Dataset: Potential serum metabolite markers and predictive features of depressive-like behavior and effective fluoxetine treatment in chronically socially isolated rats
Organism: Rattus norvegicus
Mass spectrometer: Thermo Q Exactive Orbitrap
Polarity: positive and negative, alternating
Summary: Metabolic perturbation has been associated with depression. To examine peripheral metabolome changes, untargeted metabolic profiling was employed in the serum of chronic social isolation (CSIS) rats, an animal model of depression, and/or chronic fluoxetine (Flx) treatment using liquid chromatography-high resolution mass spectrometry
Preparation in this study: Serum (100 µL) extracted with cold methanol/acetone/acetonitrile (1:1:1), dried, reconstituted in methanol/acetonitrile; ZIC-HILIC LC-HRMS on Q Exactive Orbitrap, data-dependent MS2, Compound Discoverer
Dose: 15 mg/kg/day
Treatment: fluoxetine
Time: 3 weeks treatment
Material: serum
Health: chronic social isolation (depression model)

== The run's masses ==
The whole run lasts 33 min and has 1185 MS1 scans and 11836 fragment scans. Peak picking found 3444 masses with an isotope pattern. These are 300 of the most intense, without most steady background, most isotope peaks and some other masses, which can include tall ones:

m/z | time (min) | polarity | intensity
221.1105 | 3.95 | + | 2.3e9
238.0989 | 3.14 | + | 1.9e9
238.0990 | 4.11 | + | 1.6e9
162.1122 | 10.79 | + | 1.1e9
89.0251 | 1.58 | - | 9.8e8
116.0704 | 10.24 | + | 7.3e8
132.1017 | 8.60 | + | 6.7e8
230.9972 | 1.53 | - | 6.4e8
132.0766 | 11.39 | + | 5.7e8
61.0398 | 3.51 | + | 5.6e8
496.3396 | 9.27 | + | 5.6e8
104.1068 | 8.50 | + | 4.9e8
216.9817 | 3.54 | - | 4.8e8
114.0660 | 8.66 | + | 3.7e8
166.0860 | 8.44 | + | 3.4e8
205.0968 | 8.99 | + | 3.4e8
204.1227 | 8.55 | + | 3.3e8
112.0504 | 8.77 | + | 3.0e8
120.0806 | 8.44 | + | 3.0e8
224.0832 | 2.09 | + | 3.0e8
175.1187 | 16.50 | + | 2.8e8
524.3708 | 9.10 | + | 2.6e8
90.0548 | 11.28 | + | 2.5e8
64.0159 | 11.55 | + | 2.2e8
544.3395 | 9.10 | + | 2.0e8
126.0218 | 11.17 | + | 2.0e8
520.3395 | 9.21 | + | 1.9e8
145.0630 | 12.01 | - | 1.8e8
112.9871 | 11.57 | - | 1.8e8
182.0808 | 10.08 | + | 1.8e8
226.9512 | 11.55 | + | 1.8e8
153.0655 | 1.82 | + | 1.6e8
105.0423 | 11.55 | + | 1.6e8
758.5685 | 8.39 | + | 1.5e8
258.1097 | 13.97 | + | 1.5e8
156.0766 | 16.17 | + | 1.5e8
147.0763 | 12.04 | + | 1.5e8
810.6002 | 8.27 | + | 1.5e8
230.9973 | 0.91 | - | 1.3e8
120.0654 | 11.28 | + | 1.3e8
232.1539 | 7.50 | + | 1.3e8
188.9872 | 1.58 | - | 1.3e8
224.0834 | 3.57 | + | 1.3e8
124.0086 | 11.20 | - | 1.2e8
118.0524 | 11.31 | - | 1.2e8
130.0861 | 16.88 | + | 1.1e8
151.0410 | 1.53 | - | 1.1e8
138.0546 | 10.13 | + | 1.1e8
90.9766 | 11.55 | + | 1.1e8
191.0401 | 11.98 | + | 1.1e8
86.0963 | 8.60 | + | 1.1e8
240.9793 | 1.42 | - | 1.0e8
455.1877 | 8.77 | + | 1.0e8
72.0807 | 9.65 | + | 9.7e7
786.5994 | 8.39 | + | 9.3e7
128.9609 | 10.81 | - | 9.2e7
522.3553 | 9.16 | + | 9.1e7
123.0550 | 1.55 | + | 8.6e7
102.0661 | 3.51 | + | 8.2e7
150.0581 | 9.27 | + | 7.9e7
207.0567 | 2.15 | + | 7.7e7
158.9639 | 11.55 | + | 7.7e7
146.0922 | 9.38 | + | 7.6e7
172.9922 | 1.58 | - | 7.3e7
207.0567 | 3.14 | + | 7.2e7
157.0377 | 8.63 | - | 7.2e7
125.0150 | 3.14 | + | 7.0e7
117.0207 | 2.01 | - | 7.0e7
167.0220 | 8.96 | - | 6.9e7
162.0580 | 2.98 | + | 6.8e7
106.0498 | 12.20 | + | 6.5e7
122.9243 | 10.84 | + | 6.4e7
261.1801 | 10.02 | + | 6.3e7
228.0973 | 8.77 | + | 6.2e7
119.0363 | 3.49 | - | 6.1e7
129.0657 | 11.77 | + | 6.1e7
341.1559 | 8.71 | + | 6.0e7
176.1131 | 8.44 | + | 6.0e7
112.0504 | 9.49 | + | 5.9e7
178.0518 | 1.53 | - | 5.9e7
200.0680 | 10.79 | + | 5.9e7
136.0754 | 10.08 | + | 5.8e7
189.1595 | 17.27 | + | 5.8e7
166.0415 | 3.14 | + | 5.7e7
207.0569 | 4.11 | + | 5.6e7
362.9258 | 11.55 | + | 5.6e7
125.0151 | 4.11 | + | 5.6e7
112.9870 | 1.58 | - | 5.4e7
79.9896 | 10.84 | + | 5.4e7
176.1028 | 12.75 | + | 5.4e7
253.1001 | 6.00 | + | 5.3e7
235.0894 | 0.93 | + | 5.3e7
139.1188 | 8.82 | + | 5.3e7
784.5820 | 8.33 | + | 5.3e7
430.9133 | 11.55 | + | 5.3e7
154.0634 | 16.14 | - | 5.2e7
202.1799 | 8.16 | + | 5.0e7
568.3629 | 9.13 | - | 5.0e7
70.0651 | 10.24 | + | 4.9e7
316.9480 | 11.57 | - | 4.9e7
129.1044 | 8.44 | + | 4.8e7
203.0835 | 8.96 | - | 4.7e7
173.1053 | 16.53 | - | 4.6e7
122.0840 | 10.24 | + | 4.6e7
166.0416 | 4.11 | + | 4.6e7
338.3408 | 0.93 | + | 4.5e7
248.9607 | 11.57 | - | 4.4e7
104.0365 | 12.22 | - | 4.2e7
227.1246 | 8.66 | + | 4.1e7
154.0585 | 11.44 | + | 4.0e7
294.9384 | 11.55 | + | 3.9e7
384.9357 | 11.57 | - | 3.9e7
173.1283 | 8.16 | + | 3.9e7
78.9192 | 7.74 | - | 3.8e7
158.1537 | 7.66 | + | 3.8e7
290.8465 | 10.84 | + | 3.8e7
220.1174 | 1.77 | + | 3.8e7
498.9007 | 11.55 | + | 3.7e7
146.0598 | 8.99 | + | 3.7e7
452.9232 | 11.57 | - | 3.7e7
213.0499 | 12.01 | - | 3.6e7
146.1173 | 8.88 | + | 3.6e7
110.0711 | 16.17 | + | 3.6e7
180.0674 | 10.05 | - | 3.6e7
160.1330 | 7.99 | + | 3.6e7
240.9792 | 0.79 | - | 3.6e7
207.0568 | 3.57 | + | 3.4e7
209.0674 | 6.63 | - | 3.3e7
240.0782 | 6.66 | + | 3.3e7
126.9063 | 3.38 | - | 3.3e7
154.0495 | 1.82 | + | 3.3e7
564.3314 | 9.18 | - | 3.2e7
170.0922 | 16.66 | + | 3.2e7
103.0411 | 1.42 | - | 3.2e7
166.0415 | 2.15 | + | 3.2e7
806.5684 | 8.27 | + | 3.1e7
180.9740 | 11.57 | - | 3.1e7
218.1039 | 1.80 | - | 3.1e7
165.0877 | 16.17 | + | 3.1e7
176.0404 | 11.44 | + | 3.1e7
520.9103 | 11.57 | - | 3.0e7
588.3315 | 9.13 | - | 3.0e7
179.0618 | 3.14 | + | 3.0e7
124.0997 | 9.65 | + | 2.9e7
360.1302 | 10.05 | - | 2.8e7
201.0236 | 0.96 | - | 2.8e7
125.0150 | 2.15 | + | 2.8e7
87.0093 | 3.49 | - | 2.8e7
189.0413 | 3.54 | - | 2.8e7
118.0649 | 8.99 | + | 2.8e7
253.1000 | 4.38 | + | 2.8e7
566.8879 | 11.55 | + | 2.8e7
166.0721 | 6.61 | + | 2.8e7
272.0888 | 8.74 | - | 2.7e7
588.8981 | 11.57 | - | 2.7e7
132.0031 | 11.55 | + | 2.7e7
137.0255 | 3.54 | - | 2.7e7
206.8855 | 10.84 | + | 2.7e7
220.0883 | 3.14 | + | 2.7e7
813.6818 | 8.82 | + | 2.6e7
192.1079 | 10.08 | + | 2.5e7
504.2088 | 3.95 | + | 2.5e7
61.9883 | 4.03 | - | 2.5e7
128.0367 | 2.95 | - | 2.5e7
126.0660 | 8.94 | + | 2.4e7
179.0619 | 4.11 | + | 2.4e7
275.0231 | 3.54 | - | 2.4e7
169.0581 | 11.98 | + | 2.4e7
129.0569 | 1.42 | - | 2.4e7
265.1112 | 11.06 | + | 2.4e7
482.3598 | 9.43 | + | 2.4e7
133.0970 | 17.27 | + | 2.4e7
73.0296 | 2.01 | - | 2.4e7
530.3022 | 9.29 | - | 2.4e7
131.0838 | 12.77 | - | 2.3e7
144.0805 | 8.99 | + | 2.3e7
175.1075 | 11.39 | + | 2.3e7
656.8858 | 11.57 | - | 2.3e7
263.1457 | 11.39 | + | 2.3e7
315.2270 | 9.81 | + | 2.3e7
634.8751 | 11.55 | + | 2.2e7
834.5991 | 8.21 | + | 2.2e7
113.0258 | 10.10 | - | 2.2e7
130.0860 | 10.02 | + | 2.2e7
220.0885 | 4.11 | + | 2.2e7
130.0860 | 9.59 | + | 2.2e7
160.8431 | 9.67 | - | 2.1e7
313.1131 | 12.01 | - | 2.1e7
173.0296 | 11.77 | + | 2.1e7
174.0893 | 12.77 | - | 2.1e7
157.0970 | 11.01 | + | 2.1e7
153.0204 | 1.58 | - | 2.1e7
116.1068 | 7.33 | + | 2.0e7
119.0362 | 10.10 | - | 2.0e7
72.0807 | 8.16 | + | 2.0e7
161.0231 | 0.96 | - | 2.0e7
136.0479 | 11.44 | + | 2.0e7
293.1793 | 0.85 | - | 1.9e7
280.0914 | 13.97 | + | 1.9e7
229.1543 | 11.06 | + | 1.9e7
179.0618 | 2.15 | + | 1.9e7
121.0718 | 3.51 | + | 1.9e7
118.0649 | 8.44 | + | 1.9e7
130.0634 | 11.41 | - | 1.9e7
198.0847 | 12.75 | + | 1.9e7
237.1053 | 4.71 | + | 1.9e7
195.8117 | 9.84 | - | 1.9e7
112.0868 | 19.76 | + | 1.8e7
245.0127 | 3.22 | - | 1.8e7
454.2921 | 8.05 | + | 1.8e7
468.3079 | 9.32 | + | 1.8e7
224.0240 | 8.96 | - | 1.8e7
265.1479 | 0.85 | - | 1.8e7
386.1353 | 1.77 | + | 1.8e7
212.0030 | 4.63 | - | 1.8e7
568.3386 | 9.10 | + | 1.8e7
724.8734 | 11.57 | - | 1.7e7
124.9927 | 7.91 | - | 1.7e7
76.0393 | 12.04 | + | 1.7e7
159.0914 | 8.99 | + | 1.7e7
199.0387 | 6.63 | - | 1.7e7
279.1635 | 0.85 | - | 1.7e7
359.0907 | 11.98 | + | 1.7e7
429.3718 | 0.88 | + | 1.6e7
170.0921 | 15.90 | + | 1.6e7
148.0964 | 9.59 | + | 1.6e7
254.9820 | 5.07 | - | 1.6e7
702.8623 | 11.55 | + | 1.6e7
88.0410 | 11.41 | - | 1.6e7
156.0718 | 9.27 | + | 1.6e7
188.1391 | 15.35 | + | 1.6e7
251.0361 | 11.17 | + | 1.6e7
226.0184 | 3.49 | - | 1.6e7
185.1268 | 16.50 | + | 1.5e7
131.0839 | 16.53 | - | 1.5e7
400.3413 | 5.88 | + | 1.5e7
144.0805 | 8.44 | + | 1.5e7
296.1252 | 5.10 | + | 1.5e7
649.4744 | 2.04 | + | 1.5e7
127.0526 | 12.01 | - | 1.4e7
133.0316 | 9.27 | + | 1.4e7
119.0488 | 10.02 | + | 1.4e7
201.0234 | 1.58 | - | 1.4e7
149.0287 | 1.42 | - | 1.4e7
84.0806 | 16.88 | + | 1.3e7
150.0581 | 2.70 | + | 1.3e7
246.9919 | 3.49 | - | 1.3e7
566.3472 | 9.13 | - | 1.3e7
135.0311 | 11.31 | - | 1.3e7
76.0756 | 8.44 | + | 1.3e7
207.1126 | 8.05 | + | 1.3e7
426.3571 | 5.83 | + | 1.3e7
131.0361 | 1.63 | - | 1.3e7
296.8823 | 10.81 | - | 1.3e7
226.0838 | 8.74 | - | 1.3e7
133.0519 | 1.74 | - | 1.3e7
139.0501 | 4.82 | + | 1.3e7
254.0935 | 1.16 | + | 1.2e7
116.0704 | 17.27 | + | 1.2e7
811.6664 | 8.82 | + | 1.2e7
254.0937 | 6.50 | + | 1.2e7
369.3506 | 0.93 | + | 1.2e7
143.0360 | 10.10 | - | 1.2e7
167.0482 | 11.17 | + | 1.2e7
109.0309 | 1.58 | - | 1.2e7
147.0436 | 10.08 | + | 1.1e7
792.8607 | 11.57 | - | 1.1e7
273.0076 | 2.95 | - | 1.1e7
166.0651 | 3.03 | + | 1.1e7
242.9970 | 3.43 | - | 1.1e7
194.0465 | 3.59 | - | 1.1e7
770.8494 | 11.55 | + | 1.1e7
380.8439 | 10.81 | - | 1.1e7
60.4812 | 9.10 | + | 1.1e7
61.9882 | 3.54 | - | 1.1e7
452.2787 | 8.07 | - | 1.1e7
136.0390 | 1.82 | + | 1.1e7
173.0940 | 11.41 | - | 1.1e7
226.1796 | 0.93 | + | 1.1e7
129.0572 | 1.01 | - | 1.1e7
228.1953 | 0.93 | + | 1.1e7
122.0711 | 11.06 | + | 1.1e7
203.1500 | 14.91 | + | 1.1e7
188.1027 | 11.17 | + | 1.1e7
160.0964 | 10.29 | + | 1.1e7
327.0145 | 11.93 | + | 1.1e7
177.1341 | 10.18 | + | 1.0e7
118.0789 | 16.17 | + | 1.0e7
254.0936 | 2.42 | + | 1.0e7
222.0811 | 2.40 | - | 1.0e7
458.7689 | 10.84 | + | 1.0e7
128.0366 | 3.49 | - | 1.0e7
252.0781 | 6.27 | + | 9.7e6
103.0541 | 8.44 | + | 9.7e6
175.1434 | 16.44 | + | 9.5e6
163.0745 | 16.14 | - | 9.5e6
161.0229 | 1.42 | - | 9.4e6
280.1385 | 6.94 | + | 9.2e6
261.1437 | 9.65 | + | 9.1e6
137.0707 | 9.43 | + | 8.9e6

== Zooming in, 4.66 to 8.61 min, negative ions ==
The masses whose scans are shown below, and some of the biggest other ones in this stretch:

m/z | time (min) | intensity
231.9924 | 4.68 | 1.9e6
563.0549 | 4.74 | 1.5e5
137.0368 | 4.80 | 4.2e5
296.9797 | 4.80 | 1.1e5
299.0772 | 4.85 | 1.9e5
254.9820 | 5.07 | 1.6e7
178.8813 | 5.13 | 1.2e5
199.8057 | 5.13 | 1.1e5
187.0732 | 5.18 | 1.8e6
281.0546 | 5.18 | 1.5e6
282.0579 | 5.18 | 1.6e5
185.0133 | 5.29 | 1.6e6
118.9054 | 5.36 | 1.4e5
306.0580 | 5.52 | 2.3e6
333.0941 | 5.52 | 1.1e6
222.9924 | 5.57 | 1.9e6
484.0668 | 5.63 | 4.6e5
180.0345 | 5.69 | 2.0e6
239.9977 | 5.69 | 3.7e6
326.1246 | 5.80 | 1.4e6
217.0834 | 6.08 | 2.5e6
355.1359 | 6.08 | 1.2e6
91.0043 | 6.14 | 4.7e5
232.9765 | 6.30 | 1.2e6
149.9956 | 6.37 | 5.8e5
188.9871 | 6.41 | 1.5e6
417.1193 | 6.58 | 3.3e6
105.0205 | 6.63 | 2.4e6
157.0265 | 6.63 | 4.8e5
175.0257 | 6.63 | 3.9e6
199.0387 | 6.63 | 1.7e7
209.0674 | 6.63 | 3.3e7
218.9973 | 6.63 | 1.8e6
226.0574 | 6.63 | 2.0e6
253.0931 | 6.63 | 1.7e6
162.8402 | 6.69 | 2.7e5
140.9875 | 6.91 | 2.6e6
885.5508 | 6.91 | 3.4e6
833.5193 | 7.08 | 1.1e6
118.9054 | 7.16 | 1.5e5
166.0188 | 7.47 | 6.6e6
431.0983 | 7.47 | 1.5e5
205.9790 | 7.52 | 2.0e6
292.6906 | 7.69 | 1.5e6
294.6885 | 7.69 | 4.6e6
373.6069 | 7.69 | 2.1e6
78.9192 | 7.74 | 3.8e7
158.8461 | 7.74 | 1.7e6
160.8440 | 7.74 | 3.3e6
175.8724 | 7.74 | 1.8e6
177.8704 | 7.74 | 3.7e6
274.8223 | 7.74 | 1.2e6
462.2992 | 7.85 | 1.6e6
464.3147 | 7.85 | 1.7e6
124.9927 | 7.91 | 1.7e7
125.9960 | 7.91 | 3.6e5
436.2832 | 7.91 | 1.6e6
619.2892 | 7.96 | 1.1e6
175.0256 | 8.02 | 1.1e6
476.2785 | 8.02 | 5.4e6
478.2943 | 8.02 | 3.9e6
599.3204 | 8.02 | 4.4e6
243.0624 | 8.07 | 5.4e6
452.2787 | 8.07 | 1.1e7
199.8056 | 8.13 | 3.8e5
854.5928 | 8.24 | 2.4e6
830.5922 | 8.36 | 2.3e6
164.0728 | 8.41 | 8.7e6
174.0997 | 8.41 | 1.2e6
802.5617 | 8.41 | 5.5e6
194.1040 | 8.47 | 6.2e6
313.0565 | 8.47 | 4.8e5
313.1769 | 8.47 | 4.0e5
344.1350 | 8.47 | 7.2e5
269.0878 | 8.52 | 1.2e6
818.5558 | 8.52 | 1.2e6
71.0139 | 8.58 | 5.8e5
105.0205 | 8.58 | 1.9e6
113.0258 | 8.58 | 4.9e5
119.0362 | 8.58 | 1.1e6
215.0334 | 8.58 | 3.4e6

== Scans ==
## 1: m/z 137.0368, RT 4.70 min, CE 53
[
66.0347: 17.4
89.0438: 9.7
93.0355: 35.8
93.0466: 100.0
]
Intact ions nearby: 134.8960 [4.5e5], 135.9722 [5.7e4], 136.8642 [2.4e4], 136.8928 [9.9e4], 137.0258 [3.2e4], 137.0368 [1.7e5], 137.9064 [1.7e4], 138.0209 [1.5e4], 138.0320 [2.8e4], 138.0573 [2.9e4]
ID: Best ion formula, uncertain: C6H5N2O2-.
Peak assignments:
  66.0347 C4H4N- (loss of C2HNO2)
  93.0466 C5H5N2- (loss of CO2)

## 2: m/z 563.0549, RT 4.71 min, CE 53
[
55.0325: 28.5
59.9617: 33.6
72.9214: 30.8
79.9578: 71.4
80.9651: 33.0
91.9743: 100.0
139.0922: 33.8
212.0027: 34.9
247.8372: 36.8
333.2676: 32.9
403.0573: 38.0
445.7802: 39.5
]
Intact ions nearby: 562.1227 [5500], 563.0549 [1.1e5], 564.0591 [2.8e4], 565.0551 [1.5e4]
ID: Likely inorganic or metal-containing ion.

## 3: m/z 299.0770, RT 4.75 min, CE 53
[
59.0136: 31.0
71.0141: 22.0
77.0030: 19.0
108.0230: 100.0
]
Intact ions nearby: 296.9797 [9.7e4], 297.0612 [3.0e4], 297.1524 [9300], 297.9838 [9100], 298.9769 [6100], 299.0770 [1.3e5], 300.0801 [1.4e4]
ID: Best ion formula, uncertain: C13H15O8-.
Possible structures for C13H16O8 [M-H]- (probability):
  COc1ccccc1OC1OC(C(=O)O)C(O)C(O)C1O 0.07
  O=CC1(Oc2ccc(O)cc2)OC(CO)C(O)C(O)C1O 0.04
  something else 0.89
Peak assignments:
  59.0136 C2H3O2-
  71.0141 C3H3O2-
  108.0230 C6H4O2-•

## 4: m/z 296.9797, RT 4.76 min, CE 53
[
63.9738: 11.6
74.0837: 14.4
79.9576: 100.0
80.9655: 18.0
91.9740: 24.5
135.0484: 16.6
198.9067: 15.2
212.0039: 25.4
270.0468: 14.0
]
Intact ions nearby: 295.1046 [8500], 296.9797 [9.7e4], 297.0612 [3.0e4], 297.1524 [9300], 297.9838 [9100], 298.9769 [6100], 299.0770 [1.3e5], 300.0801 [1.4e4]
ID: Likely inorganic or metal-containing ion.

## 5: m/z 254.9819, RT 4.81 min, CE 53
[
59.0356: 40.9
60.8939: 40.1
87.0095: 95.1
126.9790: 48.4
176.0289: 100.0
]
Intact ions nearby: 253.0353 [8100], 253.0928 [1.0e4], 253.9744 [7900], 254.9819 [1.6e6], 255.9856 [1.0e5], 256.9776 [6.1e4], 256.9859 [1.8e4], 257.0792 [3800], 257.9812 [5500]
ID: Composition C6H7O9S-; not identified further. This scan alone may not settle the call. Much of the strong signal is not assigned to this ion.

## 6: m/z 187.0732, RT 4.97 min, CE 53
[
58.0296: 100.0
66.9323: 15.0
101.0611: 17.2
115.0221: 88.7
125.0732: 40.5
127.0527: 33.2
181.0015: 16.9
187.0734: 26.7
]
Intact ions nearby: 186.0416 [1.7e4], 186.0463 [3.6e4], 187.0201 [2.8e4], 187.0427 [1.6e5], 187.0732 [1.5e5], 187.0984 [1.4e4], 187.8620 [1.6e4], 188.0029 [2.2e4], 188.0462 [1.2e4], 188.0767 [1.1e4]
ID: Composition C7H11N2O4-; not identified further. Class: Carboxylic acids and derivatives.
Peak assignments:
  58.0296 C2H4NO-
  101.0611 C5H9O2- (loss of C2H2N2O2)
  125.0732 C6H9N2O- (loss of CH2O3)
  127.0527 C5H7N2O2- (loss of C2H4O2)
  187.0734 precursor

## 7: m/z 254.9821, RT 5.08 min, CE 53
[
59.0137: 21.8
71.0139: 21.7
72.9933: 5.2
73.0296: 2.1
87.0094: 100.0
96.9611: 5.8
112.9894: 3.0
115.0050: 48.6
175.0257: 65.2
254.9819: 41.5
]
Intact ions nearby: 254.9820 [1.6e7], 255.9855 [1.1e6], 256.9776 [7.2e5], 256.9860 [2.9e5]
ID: Likely formula C6H8O9S ([M-H]-, ion C6H7O9S-).
Possible structures for C6H8O9S [M-H]- (probability):
  ascorbic acid 2-sulfate, O=C1OC(C(O)CO)C(O)=C1OS(=O)(=O)O 0.43
  Ascorbic acid 3-sulfate, O=C1OC(C(O)CO)C(OS(=O)(=O)O)=C1O 0.20
  something else 0.37
Peak assignments:
  59.0137 C2H3O2-
  71.0139 C3H3O2-
  72.9933 C2HO3-
  87.0094 C3H3O3-
  96.9611 HO4S-
  115.0050 C4H3O4-
  175.0257 C6H7O6- (loss of SO3)
  254.9819 precursor

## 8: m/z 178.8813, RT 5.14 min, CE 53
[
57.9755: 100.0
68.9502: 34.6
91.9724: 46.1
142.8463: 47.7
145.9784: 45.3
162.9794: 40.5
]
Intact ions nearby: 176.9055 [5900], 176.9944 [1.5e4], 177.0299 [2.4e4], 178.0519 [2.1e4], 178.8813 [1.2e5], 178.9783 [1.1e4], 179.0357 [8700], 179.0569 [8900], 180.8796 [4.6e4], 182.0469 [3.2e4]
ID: Likely inorganic or metal-containing ion.

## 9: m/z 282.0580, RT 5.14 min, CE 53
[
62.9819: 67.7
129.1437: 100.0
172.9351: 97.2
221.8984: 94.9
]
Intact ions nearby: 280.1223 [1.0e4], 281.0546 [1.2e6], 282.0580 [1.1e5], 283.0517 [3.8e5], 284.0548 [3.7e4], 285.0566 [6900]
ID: Likely inorganic or metal-containing ion.

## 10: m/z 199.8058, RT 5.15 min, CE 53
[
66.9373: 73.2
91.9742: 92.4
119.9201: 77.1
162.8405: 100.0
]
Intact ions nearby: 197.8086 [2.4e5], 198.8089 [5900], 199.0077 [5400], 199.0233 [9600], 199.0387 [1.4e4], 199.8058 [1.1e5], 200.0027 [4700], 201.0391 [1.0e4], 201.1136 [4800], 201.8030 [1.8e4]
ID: Likely inorganic or metal-containing ion.

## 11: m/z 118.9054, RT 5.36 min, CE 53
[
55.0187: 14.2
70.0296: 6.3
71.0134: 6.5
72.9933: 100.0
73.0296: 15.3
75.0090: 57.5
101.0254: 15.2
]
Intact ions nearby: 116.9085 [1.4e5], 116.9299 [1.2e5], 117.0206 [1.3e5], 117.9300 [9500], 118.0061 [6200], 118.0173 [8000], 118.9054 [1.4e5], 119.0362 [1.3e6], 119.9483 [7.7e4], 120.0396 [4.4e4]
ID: No formula scored well. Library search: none. The spectrum may be mixed.

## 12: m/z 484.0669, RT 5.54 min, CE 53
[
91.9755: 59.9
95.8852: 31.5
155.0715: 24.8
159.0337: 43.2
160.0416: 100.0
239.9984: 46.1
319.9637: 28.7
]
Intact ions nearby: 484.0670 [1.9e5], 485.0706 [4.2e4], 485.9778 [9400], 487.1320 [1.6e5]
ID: Tentative formulas, best first: C18H20N3O9P2- 0.14. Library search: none.

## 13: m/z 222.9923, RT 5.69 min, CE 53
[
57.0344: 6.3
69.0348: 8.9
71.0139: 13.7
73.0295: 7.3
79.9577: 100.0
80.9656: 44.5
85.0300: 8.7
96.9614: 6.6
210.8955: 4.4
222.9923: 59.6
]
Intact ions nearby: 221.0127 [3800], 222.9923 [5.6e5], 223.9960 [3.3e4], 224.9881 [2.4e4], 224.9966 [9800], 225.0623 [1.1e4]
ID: Likely formula C6H8O7S ([M-H]-, ion C6H7O7S-).
Peak assignments:
  57.0344 C3H5O-
  69.0348 C4H5O-
  71.0139 C3H3O2-
  73.0295 C3H5O2-
  80.9656 HO3S-
  85.0300 C4H5O2-
  96.9614 HO4S-
  222.9923 precursor

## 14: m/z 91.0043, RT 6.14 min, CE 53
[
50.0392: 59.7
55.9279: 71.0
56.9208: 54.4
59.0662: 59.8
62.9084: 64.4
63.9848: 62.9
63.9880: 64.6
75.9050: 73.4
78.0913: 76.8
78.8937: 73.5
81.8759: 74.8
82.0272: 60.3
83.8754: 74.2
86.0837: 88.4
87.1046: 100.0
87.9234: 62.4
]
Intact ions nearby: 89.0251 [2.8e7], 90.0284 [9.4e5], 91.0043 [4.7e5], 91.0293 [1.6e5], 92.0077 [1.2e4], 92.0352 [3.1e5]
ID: Likely inorganic or metal-containing ion.

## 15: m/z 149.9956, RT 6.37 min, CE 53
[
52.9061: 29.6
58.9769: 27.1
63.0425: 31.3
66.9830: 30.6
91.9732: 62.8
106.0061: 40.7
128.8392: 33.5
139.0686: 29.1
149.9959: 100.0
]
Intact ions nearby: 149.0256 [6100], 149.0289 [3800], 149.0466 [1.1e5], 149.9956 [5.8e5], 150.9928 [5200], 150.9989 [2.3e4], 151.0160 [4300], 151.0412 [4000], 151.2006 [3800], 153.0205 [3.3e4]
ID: Likely inorganic or metal-containing ion.

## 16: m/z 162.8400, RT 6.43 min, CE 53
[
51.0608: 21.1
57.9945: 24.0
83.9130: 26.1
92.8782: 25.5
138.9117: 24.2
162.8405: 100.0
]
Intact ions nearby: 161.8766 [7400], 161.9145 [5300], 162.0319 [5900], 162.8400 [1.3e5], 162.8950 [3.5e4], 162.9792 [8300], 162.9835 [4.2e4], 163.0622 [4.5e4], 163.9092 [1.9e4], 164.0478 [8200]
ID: Likely inorganic or metal-containing ion. The spectrum may be mixed.

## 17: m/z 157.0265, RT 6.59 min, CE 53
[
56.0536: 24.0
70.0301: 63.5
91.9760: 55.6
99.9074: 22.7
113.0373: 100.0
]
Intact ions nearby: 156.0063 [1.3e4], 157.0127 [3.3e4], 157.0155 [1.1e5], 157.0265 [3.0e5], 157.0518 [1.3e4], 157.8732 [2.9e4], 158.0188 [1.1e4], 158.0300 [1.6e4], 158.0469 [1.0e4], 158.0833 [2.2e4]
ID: Neutral losses: CO2 to 113.0373. No formula scored well. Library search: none.

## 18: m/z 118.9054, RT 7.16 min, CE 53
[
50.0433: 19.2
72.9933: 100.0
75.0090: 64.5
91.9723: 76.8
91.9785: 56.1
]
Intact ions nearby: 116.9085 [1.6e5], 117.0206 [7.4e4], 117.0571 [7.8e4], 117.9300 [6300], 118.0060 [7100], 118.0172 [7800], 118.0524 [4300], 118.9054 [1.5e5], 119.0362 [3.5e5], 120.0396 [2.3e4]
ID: No formula scored well. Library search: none. The spectrum may be mixed.

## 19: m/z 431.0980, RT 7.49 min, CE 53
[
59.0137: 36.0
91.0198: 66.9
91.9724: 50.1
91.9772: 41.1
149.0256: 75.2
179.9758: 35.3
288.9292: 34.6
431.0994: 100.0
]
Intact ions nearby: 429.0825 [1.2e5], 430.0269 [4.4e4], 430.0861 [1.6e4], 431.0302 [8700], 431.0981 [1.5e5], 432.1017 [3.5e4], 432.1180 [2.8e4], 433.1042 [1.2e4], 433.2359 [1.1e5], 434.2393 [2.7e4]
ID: Best ion formula, uncertain: C21H19O10-. This scan alone may not settle the call.
Peak assignments:
  59.0137 C2H3O2-
  149.0256 C8H5O3-
  431.0994 precursor

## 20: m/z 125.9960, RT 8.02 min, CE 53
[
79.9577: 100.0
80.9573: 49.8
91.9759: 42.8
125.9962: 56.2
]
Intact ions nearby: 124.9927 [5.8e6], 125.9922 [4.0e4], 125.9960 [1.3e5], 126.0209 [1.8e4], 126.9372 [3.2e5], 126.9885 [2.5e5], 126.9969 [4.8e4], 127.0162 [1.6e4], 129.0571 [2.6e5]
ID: Likely inorganic or metal-containing ion. This scan alone may not settle the call.

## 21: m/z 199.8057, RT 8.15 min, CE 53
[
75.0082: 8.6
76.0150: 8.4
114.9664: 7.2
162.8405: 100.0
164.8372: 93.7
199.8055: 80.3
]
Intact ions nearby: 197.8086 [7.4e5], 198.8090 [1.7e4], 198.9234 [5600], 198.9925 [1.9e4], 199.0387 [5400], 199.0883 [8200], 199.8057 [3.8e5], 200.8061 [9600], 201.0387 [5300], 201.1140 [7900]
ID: Likely inorganic or metal-containing ion.

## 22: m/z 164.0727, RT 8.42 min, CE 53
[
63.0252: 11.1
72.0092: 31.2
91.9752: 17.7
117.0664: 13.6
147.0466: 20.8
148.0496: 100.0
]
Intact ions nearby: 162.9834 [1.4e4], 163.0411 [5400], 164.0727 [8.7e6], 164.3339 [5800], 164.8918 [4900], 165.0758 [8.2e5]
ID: Neutral losses: NH3 to 147.0466. No formula scored well. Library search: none.

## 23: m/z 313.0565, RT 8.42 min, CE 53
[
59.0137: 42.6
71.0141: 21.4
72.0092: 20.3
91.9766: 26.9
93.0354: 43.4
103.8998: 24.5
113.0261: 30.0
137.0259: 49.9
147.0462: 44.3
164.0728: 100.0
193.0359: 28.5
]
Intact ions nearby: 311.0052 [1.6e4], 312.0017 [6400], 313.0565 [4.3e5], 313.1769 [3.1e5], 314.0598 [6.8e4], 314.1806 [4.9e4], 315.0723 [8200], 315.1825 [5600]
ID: Likely formula C13H14O9 ([M-H]-, ion C13H13O9-). This scan alone may not settle the call.
Possible structures for C13H14O9 [M-H]- (probability):
  O=C(OC1OC(C(=O)O)C(O)C(O)C1O)c1ccc(O)cc1 0.09
  1-Salicylate glucuronide, O=C(O)c1ccccc1OC1OC(C(=O)O)C(O)C(O)C1O 0.04
  Salicylacyl glucuronide, O=C(OC1OC(C(=O)O)C(O)C(O)C1O)c1ccccc1O 0.03
  something else 0.84
Peak assignments:
  59.0137 C2H3O2-
  71.0141 C3H3O2-
  93.0354 C6H5O-
  137.0259 C7H5O3-
  147.0462 C9H7O2-
  193.0359 C6H9O7-

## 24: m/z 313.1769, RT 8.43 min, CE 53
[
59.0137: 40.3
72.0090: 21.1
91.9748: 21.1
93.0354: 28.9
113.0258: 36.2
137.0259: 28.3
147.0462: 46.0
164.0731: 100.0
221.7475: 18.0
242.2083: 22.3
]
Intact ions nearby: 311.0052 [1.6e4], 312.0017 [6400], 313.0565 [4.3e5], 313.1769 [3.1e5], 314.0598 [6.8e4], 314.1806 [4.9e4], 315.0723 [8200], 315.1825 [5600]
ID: No formula scored well. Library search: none. The spectrum may be mixed.

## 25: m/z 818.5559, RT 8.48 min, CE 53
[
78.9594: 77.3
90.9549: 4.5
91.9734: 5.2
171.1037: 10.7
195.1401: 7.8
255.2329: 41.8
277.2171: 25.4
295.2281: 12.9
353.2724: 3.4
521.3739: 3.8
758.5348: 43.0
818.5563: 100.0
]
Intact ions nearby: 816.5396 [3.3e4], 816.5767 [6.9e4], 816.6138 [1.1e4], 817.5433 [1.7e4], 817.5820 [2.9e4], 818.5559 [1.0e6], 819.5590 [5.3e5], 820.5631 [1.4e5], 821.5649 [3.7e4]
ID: Tentatively the lipid PC 34:2;O (C42H80NO9P, [M+HCOO]-).
Peak assignments:
  78.9594 O3P-
  171.1037 C9H15O3-
  195.1401 C12H19O2-
  255.2329 C16H31O2-
  295.2281 C18H31O3-
  758.5348 C41H77NO9P- (loss of C2H4O2)
  818.5563 precursor

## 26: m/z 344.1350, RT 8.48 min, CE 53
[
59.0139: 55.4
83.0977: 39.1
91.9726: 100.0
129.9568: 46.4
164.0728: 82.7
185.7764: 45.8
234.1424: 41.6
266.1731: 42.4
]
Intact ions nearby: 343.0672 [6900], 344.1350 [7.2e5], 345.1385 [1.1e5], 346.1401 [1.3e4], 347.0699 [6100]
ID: Best ion formula, uncertain: C15H22NO8-. This scan alone may not settle the call. Much of the strong signal is not assigned to this ion.

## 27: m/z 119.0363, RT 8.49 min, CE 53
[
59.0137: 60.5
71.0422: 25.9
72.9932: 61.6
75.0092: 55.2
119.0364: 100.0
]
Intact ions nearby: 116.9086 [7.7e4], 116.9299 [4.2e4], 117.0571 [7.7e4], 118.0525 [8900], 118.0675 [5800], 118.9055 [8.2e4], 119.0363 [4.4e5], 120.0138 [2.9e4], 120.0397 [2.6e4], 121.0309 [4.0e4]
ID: Best ion formula, uncertain: C5H3N4-. Another ion of the same compound would help confirm this. Much of the strong signal is not assigned to this ion.

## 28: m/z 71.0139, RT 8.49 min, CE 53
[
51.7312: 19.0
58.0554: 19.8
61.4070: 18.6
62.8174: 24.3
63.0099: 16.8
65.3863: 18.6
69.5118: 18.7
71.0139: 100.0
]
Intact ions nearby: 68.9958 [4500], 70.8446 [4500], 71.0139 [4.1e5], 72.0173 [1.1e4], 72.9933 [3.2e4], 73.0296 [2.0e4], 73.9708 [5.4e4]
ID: Best ion formula, uncertain: C3H3O2-. Another ion of the same compound would help confirm this. Much of the strong signal is not assigned to this ion.

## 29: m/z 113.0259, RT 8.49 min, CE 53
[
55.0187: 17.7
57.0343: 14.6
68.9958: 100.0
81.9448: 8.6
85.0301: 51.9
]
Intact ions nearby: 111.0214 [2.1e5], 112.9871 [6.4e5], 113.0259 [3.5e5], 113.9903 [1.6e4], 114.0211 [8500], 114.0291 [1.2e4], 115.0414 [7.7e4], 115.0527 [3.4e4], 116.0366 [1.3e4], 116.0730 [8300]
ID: No formula scored well. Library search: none. The spectrum may be mixed.

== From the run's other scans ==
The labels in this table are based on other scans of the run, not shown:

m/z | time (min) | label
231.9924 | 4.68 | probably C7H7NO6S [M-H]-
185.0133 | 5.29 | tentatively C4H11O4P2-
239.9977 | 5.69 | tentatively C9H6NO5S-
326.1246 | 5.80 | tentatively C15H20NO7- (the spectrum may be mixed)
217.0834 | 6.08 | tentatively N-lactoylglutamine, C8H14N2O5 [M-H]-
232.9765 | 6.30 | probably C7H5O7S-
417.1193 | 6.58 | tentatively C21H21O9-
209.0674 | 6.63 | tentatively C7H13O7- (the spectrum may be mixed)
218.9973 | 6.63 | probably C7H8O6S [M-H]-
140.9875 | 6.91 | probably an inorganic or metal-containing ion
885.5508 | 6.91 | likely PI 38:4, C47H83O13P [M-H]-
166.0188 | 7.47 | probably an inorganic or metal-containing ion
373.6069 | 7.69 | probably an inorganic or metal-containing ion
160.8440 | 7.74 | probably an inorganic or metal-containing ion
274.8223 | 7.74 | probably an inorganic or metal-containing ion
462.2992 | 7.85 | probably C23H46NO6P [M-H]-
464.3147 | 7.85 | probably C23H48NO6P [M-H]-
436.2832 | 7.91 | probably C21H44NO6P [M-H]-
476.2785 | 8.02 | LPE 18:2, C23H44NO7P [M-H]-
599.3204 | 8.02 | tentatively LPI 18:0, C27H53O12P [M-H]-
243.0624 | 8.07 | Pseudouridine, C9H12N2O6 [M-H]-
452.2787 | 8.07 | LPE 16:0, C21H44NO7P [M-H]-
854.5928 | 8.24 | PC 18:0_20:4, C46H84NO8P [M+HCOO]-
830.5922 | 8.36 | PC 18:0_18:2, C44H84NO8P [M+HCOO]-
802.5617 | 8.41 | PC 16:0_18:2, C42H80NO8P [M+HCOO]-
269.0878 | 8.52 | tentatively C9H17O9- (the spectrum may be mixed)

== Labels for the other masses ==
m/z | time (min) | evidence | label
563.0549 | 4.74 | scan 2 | probably an inorganic or metal-containing ion
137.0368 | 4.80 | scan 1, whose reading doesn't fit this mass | unknown
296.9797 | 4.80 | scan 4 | probably an inorganic or metal-containing ion
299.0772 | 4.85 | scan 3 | tentatively C13H15O8-
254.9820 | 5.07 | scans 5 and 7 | probably C6H8O9S [M-H]-
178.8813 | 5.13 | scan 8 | probably an inorganic or metal-containing ion
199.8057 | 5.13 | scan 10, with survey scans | probably an isotope peak of 197.8086
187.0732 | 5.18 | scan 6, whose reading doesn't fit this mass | unknown
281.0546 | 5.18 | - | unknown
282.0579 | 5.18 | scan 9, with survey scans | probably an isotope peak of 281.0546
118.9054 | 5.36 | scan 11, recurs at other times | unknown (perhaps background, or a peak's tail)
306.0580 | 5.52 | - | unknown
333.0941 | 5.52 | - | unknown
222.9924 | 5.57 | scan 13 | probably C6H8O7S [M-H]-
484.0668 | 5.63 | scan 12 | unknown
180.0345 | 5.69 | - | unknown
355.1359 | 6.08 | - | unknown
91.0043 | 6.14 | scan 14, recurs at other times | probably an inorganic or metal-containing ion (perhaps background, or a peak's tail)
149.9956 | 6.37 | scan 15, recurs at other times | probably an inorganic or metal-containing ion (perhaps background, or a peak's tail)
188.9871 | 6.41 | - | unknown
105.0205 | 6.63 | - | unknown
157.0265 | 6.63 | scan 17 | unknown
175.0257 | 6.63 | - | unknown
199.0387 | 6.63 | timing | probably [M+Cl]- of the molecule that gives 209.0674 (tentatively C6H12O5)
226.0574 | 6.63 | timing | probably [M+NO3]- of the molecule that gives 209.0674 (tentatively C6H12O5)
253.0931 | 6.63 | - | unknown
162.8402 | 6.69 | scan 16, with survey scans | probably an isotope peak of 160.8431
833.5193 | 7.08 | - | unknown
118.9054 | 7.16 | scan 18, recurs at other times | unknown (perhaps background, or a peak's tail)
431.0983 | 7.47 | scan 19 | tentatively C21H19O10-
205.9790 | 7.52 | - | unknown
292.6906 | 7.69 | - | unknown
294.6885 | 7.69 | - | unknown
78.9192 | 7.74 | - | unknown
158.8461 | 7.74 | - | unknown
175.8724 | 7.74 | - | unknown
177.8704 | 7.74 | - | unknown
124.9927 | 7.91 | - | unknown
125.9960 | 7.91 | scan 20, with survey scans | probably an isotope peak of 124.9927
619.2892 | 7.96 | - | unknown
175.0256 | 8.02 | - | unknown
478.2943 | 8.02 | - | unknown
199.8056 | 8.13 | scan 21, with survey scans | probably an isotope peak of 197.8086
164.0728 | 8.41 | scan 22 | unknown
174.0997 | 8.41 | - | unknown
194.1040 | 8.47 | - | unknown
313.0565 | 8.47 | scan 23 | probably C13H14O9 [M-H]-
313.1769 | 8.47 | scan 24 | unknown
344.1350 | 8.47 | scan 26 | tentatively C15H22NO8- (the spectrum may be mixed)
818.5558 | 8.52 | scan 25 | tentatively PC 34:2;O, C42H80NO9P [M+HCOO]-
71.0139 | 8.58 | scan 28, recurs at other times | tentatively C3H3O2- (the spectrum may be mixed) (perhaps background, or a peak's tail)
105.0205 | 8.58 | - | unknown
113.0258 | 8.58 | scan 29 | unknown
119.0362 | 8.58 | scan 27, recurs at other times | tentatively C5H3N4- (the spectrum may be mixed) (perhaps background, or a peak's tail)
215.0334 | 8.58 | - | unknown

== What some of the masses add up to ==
- At 6.63 min, 3 masses probably come from one molecule, C6H12O5: 209.0674 [M+HCOO]-, 199.0387 [M+Cl]- and 226.0574 [M+NO3]-.